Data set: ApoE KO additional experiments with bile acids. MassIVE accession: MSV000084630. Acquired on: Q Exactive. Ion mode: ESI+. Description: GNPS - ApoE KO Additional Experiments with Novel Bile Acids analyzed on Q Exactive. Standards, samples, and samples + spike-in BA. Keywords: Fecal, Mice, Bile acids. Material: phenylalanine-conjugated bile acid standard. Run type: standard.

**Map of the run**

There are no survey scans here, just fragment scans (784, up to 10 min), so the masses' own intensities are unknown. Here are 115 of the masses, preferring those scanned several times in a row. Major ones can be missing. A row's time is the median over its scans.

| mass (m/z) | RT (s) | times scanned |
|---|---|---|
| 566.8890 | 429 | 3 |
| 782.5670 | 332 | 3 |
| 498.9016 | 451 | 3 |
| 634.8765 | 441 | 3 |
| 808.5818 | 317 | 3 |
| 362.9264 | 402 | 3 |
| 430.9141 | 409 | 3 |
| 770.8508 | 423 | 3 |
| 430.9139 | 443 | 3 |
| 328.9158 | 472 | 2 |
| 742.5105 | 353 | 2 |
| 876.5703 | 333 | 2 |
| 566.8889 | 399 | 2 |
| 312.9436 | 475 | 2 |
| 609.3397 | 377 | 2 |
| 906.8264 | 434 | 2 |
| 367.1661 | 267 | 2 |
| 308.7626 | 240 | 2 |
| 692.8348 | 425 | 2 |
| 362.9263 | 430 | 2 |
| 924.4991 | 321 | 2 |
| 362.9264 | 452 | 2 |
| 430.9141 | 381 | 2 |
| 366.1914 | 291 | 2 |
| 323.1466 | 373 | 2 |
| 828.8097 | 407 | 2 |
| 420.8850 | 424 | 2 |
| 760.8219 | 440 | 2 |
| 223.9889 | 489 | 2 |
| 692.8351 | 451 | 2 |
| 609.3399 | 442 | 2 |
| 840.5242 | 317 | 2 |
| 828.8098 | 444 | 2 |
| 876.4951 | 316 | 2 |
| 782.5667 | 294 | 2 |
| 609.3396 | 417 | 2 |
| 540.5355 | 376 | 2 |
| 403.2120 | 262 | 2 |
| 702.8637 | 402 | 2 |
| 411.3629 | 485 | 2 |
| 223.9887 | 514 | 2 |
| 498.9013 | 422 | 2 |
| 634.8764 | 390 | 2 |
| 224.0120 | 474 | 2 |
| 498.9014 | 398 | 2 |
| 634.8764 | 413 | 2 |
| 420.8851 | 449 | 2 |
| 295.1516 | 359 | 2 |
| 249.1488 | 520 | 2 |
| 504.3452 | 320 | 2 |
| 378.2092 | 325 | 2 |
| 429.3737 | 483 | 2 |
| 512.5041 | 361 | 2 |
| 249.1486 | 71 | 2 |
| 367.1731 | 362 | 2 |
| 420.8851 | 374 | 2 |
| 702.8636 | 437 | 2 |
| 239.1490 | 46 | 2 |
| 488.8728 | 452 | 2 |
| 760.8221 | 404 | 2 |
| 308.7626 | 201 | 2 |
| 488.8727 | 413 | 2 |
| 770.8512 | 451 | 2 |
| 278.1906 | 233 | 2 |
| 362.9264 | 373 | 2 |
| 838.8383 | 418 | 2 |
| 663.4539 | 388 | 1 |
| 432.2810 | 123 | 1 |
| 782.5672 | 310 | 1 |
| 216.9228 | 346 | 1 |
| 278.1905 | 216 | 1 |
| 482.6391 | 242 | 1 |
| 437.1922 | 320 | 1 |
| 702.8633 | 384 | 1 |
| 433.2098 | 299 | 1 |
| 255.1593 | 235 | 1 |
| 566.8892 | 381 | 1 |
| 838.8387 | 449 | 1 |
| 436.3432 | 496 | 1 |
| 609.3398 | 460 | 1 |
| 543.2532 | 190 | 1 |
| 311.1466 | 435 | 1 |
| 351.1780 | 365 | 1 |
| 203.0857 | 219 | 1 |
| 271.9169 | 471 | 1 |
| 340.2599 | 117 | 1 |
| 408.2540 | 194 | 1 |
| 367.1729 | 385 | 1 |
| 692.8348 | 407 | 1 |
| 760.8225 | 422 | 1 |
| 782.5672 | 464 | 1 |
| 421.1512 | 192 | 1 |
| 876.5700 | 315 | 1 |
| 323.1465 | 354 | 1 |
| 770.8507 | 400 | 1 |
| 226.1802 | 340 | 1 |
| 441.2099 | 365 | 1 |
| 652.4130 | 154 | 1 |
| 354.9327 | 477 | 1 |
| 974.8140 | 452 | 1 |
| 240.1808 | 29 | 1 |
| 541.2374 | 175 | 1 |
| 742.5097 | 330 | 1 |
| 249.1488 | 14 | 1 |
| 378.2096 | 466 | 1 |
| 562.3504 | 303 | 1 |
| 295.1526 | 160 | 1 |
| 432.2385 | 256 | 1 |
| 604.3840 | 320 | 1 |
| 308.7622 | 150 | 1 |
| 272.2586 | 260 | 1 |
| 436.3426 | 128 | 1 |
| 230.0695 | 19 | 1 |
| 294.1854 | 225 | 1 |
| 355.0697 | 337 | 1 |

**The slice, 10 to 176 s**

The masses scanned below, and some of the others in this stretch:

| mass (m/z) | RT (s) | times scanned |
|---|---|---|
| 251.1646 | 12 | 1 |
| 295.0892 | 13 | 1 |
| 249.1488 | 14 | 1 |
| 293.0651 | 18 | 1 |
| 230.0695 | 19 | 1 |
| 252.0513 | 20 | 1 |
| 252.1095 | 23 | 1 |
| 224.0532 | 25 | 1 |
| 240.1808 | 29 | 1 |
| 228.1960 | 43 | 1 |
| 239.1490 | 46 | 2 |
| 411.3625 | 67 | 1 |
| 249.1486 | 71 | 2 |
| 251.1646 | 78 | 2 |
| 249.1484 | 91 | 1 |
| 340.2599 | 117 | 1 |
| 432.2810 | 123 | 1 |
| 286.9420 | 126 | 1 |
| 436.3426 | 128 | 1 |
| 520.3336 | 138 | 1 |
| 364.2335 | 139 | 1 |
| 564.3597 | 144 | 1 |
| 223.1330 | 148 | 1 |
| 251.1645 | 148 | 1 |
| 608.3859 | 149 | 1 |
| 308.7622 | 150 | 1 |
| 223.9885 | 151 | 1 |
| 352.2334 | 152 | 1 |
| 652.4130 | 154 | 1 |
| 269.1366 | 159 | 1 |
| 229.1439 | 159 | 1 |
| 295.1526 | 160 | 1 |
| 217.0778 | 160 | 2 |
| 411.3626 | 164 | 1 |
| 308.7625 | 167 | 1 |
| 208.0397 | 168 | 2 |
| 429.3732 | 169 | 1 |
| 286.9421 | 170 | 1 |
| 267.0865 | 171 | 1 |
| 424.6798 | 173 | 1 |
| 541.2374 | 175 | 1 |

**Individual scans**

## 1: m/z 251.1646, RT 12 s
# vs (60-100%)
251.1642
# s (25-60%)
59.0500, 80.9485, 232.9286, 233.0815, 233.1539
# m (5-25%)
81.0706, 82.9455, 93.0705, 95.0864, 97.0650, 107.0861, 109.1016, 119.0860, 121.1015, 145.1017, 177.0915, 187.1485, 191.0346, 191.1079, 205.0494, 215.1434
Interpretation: Likely formula C15H22O3 ([M+H]+, ion C15H23O3+). Confidence 0.94.
Peak formulas, by exact mass: 59.0500 C3H7O+ | 81.0706 C6H9+ | 93.0705 C7H9+ | 95.0864 C7H11+ | 97.0650 C6H9O+ | 107.0861 C8H11+ | 109.1016 C8H13+ | 119.0860 C9H11+ | 121.1015 C9H13+ | 145.1017 C11H13+ | 177.0915 C11H13O2+ (loss of C4H10O) | 187.1485 C14H19+ (loss of CH2O2 + H2O) | 191.1079 C12H15O2+ (loss of C3H8O) | 215.1434 C15H19O+ (loss of 2 H2O) | 233.1539 C15H21O2+ (loss of H2O) | 251.1642 C15H23O3+ precursor

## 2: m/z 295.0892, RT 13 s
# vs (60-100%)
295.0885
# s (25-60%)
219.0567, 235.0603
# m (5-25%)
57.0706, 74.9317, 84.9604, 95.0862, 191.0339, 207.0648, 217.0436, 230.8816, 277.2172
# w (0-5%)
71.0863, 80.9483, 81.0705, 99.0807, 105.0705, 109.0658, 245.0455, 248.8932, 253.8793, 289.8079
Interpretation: Neutral losses: C6H6 to 217.0436. Small ions: 105.0705 C8H9+, 99.0807 C6H11O+, 95.0862 C7H11+, 81.0705 C6H9+, 71.0863 C5H11+, 57.0706 C4H9+.

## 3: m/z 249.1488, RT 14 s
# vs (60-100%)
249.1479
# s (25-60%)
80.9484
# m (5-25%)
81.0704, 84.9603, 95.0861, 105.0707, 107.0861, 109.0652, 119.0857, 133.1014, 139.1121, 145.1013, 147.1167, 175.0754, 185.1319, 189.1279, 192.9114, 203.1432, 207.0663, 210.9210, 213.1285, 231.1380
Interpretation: The ion is C15H21O3+. Confidence 1.00.
Peak formulas, by exact mass: 81.0704 C6H9+ | 95.0861 C7H11+ | 105.0707 C8H9+ | 107.0861 C8H11+ | 109.0652 C7H9O+ | 119.0857 C9H11+ | 133.1014 C10H13+ | 139.1121 C9H15O+ | 145.1013 C11H13+ | 147.1167 C11H15+ | 175.0754 C11H11O2+ (loss of C4H10O) | 189.1279 C13H17O+ (loss of C2H4O2) | 203.1432 C14H19O+ (loss of CH2O2) | 213.1285 C15H17O+ (loss of 2 H2O) | 231.1380 C15H19O2+ (loss of H2O) | 249.1479 C15H21O3+ precursor

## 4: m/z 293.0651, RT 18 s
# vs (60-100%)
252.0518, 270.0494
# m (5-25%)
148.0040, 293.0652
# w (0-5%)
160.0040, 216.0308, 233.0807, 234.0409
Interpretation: Likely metal adduct ion. Confidence 0.50.

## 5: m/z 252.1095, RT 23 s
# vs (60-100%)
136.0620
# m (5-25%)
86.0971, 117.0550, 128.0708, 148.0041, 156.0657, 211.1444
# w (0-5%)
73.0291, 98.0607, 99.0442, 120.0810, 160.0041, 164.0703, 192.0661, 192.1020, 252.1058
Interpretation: Tentatively Deoxyadenosine, Nc1ncnc2c1ncn2C1CC(O)C(CO)O1 (C10H13N5O3, [M+H]+). Confidence 0.52.
Structure candidates for C10H13N5O3 [M+H]+, most likely first: Deoxyadenosine, Nc1ncnc2c1ncn2C1CC(O)C(CO)O1, p=52% | 5'-deoxyadenosine, CC1OC(n2cnc3c(N)ncnc32)C(O)C1O, p=5% | not listed, p=43%
Peak formulas, by exact mass: 117.0550 C5H9O3+ | 128.0708 C6H10NO2+ | 136.0620 C5H6N5+ | 156.0657 C7H10NO3+ (loss of C3H4N4)

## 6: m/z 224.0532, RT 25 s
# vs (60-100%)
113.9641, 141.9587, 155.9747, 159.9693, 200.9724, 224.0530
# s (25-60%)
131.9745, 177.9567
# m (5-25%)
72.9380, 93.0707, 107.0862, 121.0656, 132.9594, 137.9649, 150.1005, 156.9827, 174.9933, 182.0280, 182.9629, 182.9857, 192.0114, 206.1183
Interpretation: Not annotated.

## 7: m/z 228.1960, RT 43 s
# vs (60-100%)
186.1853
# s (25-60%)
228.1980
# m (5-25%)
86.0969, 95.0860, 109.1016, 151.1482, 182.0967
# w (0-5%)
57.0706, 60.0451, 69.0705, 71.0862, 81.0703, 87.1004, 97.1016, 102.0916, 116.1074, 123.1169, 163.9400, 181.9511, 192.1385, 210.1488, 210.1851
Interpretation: Likely formula C13H25NO2 ([M+H]+, ion C13H26NO2+). Confidence 0.90.
Structure candidates for C13H25NO2 [M+H]+, most likely first: N-(9-methyl-8-oxodecyl)acetamide, CC(=O)NCCCCCCCC(=O)C(C)C, p=14% | N-(10-oxoundecyl)acetamide, CC(=O)CCCCCCCCCNC(C)=O, p=13% | CCCC(O)CC1CCCC(CC(C)=O)N1, p=12% | N-(8-oxoundecyl)acetamide, CCCC(=O)CCCCCCCNC(C)=O, p=4% | not listed, p=57%
Peak formulas, by exact mass: 57.0706 C4H9+ | 69.0705 C5H9+ | 81.0703 C6H9+ | 86.0969 C5H12N+ | 95.0860 C7H11+ | 109.1016 C8H13+ | 151.1482 C11H19+ (loss of C2H7NO2) | 186.1853 C11H24NO+ (loss of C2H2O) | 228.1980 C13H26NO2+ precursor

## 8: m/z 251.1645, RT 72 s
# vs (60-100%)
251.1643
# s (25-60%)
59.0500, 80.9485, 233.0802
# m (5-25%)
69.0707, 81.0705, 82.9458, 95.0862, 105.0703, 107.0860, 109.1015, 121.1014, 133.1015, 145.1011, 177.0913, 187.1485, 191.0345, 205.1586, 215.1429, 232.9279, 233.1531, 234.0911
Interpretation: Likely formula C15H22O3 ([M+H]+, ion C15H23O3+). Confidence 0.94.
Peak formulas, by exact mass: 59.0500 C3H7O+ | 69.0707 C5H9+ | 81.0705 C6H9+ | 95.0862 C7H11+ | 105.0703 C8H9+ | 107.0860 C8H11+ | 109.1015 C8H13+ | 121.1014 C9H13+ | 133.1015 C10H13+ | 145.1011 C11H13+ | 177.0913 C11H13O2+ (loss of C4H10O) | 187.1485 C14H19+ (loss of CH2O2 + H2O) | 205.1586 C14H21O+ (loss of CH2O2) | 215.1429 C15H19O+ (loss of 2 H2O) | 251.1643 C15H23O3+ precursor

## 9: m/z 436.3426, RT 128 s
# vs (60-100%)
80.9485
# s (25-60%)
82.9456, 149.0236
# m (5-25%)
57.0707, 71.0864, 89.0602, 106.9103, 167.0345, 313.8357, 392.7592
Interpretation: Tentative composition C26H46NO4+. Much of the strong signal is not assigned to this ion.

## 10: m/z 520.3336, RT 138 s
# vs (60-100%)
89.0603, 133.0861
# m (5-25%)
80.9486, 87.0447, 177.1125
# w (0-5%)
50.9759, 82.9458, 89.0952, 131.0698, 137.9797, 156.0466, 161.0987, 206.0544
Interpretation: [M+NH4]+, C22H46O12, OCCOCCOCCOCCOCCOCCOCCOCCOCCOCCOCCO, undecaethylene glycol [level 2] A positional isomer or stereoisomer could give the same spectrum.
Peak formulas, by exact mass: 87.0447 C4H7O2+ | 89.0603 C4H9O2+ (piece *CCOCCO) | 131.0698 C6H11O3+ | 133.0861 C6H13O3+ (piece *CCOCCOCCO) | 177.1125 C8H17O4+ (piece *CCOCCOCCOCCO)

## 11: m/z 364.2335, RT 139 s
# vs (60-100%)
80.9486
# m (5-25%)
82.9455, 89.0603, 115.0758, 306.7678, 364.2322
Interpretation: Small ions: 115.0758 C6H11O2+, 89.0603 C4H9O2+.

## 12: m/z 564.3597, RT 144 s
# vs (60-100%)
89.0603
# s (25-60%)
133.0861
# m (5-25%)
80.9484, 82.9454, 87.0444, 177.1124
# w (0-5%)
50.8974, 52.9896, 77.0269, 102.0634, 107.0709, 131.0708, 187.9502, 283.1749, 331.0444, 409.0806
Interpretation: C24H50O13, seen as [M+NH4]+; assigned to dodecaethylene glycol, OCCOCCOCCOCCOCCOCCOCCOCCOCCOCCOCCOCCO. Confidence 0.95.
Structure candidates for C24H50O13 [M+NH4]+, most likely first: dodecaethylene glycol, OCCOCCOCCOCCOCCOCCOCCOCCOCCOCCOCCOCCO, p=95% | not listed, p=5%
Peak formulas, by exact mass: 87.0444 C4H7O2+ | 89.0603 C4H9O2+ (piece *CCOCCO) | 107.0709 C4H11O3+ (piece *OCCOCCO) | 131.0708 C6H11O3+ | 133.0861 C6H13O3+ (piece *CCOCCOCCO) | 177.1124 C8H17O4+ (piece *CCOCCOCCOCCO)

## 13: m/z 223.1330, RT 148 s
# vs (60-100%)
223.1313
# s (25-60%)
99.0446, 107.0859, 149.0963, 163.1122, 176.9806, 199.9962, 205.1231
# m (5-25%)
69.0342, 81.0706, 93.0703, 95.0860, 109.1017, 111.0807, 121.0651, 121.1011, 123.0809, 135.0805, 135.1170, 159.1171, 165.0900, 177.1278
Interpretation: Neutral losses: H2O to 205.1231, CH2O2 to 177.1278, C2H4O2 to 163.1122, CH2O2 + H2O to 159.1171. Small ions: 163.1122 C11H15O+, 159.1171 C12H15+, 149.0963 C10H13O+, 135.1170 C10H15+, 135.0805 C9H11O+, 123.0809 C8H11O+, 121.1011 C9H13+, 121.0651 C8H9O+, 111.0807 C7H11O+, 109.1017 C8H13+, 107.0859 C8H11+, 99.0446 C5H7O2+, 95.0860 C7H11+, 93.0703 C7H9+, 81.0706 C6H9+, 69.0342 C4H5O+.

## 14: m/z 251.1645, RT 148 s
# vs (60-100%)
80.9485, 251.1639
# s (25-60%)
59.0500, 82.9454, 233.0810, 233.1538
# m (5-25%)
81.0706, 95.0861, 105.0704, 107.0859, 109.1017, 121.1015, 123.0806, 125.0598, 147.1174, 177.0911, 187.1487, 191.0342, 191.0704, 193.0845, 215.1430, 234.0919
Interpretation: Likely formula C15H22O3 ([M+H]+, ion C15H23O3+). Confidence 0.92.
Peak formulas, by exact mass: 59.0500 C3H7O+ | 81.0706 C6H9+ | 95.0861 C7H11+ | 105.0704 C8H9+ | 107.0859 C8H11+ | 109.1017 C8H13+ | 121.1015 C9H13+ | 123.0806 C8H11O+ | 125.0598 C7H9O2+ | 147.1174 C11H15+ | 177.0911 C11H13O2+ (loss of C4H10O) | 187.1487 C14H19+ (loss of CH2O2 + H2O) | 215.1430 C15H19O+ (loss of 2 H2O) | 233.1538 C15H21O2+ (loss of H2O) | 251.1639 C15H23O3+ precursor

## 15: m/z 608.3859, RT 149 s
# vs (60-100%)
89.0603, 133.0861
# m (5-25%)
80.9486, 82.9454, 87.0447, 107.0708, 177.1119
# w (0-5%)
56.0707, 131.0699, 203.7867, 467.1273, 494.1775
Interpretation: C26H54O14, seen as [M+NH4]+; assigned to HO-PEG13-OH, OCCOCCOCCOCCOCCOCCOCCOCCOCCOCCOCCOCCOCCO. Confidence 0.95.
Structure candidates for C26H54O14 [M+NH4]+, most likely first: HO-PEG13-OH, OCCOCCOCCOCCOCCOCCOCCOCCOCCOCCOCCOCCOCCO, p=95% | not listed, p=5%
Peak formulas, by exact mass: 87.0447 C4H7O2+ | 89.0603 C4H9O2+ (piece *CCOCCO) | 107.0708 C4H11O3+ (piece *OCCOCCO) | 131.0699 C6H11O3+ | 133.0861 C6H13O3+ (piece *CCOCCOCCO) | 177.1119 C8H17O4+ (piece *CCOCCOCCOCCO)

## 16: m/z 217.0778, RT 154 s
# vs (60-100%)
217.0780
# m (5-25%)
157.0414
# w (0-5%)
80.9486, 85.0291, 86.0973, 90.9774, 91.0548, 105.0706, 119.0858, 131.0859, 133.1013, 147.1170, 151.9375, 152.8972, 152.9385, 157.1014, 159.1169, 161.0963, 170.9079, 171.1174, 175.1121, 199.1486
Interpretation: Small ions: 157.1014 C12H13+, 131.0859 C10H11+, 105.0706 C8H9+, 91.0548 C7H7+.

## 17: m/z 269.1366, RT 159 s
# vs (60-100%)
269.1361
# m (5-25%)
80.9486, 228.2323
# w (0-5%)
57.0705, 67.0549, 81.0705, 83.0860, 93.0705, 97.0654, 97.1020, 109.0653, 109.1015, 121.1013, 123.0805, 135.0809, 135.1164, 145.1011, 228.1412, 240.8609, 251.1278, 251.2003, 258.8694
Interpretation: Tentative composition C12H22NaO5+. The call may need more than this one scan. Confidence 0.51.
Peak formulas, by exact mass: 57.0705 C4H9+ | 67.0549 C5H7+ | 81.0705 C6H9+ | 83.0860 C6H11+ | 93.0705 C7H9+ | 97.0654 C6H9O+ | 97.1020 C7H13+ | 109.0653 C7H9O+ | 109.1015 C8H13+ | 121.1013 C9H13+ | 123.0805 C8H11O+ | 135.0809 C9H11O+ | 135.1164 C10H15+ | 145.1011 C11H13+ | 269.1361 C12H22NaO5+ precursor

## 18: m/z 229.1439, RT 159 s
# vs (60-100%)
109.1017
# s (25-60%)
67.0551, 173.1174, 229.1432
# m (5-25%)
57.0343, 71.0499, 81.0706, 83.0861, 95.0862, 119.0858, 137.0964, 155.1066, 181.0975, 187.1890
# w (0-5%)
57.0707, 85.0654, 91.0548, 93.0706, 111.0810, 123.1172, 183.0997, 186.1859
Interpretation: Likely formula C12H20O4 ([M+H]+, ion C12H21O4+). Confidence 0.93.
Peak formulas, by exact mass: 57.0343 C3H5O+ | 67.0551 C5H7+ | 71.0499 C4H7O+ | 81.0706 C6H9+ | 83.0861 C6H11+ | 91.0548 C7H7+ | 93.0706 C7H9+ | 95.0862 C7H11+ | 109.1017 C8H13+ | 111.0810 C7H11O+ | 119.0858 C9H11+ | 123.1172 C9H15+ | 137.0964 C9H13O+ (loss of C3H8O3) | 155.1066 C9H15O2+ (loss of C3H6O2) | 173.1174 C9H17O3+ (loss of C3H4O) | 229.1432 C12H21O4+ precursor

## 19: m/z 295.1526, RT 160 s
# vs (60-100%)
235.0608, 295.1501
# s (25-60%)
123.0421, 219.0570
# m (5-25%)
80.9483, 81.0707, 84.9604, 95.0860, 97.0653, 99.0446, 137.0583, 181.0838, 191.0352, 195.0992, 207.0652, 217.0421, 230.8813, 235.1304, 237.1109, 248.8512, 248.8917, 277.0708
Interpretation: Small ions: 99.0446 C5H7O2+, 97.0653 C6H9O+, 95.0860 C7H11+, 81.0707 C6H9+.

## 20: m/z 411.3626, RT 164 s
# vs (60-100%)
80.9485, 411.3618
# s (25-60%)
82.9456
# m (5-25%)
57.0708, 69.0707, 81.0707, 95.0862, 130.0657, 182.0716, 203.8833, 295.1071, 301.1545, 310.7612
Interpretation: Tentative composition C29H47O+. Another ion of the same compound would help confirm this. Much of the strong signal is not assigned to this ion.

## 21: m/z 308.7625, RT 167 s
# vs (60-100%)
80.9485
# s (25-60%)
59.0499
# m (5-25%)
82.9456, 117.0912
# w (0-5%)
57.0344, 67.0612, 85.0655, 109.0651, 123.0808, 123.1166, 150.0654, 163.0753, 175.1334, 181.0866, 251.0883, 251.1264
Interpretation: Likely inorganic or metal-containing ion. Confidence 0.80.

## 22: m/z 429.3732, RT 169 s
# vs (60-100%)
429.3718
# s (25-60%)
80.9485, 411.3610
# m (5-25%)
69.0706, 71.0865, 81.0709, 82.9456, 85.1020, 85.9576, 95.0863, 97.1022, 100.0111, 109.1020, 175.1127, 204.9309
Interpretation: Likely formula C29H48O2 ([M+H]+, ion C29H49O2+).

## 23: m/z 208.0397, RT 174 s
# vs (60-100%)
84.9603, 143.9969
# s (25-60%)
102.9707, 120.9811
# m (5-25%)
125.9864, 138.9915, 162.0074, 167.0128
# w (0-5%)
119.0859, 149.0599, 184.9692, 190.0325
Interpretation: Probably not a sample metabolite as such: calcium adduct ion, CaC7H10N3O2+. Confidence 0.80.

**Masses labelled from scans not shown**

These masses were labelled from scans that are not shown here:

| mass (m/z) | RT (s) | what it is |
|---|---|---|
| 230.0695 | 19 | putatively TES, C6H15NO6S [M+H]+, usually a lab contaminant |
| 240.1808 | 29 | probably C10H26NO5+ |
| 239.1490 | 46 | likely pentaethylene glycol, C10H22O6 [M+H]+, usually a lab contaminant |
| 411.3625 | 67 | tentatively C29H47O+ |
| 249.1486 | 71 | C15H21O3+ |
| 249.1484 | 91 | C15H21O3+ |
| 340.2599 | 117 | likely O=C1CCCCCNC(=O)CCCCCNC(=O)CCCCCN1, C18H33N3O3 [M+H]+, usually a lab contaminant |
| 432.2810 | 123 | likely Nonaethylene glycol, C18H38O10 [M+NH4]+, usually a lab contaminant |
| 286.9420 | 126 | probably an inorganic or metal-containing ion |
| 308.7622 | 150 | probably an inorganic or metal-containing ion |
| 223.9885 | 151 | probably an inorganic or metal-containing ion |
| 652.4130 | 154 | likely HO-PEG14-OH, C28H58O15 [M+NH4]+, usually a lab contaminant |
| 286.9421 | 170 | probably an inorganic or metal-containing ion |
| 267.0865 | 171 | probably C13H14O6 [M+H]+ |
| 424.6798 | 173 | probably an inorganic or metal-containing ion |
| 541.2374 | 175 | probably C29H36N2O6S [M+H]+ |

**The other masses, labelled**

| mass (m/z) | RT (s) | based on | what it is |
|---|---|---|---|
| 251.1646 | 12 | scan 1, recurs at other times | probably C15H22O3 [M+H]+ (perhaps background, or a peak's tail) |
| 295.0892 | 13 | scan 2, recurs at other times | no label (perhaps background, or a peak's tail) |
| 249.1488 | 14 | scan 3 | C15H21O3+ |
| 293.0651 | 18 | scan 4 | probably a metal adduct ion |
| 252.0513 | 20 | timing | probably [M+Na]+ of the molecule that gives 230.0695 (putatively TES), usually a lab contaminant |
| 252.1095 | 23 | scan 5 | tentatively Deoxyadenosine, C10H13N5O3 [M+H]+ |
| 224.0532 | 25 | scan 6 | no label |
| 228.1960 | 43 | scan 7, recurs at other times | probably C13H25NO2 [M+H]+ (perhaps background, or a peak's tail) |
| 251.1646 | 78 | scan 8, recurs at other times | probably C15H22O3 [M+H]+ (perhaps background, or a peak's tail) |
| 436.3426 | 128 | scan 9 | tentatively C26H46NO4+ (the spectrum may be mixed) |
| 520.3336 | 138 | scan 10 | putatively undecaethylene glycol, C22H46O12 [M+NH4]+, usually a lab contaminant |
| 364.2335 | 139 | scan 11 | no label |
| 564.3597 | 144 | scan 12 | dodecaethylene glycol, C24H50O13 [M+NH4]+, usually a lab contaminant |
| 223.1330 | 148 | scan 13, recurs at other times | no label (perhaps background, or a peak's tail) |
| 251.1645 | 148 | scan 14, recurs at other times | probably C15H22O3 [M+H]+ (perhaps background, or a peak's tail) |
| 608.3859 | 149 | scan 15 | HO-PEG13-OH, C26H54O14 [M+NH4]+, usually a lab contaminant |
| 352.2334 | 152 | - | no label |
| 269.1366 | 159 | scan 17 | tentatively C12H22NaO5+ |
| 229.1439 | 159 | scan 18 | probably C12H20O4 [M+H]+ |
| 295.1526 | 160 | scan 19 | no label |
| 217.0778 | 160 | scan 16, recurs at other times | no label (perhaps background, or a peak's tail) |
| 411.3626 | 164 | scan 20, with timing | probably [M+H-H2O]+ of the molecule that gives 429.3732 (C29H48O2) |
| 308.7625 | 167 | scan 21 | probably an inorganic or metal-containing ion |
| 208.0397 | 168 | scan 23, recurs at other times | probably a calcium adduct ion (perhaps background, or a peak's tail) |
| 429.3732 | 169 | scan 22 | probably C29H48O2 [M+H]+ |

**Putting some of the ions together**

- At 19 s, 2 masses probably come from one molecule, putatively TES (C6H15NO6S), usually a lab contaminant: 230.0695 [M+H]+ and 252.0513 [M+Na]+.
- At 169 s, 2 masses probably come from one molecule, C29H48O2: 429.3732 [M+H]+ and 411.3626 [M+H-H2O]+.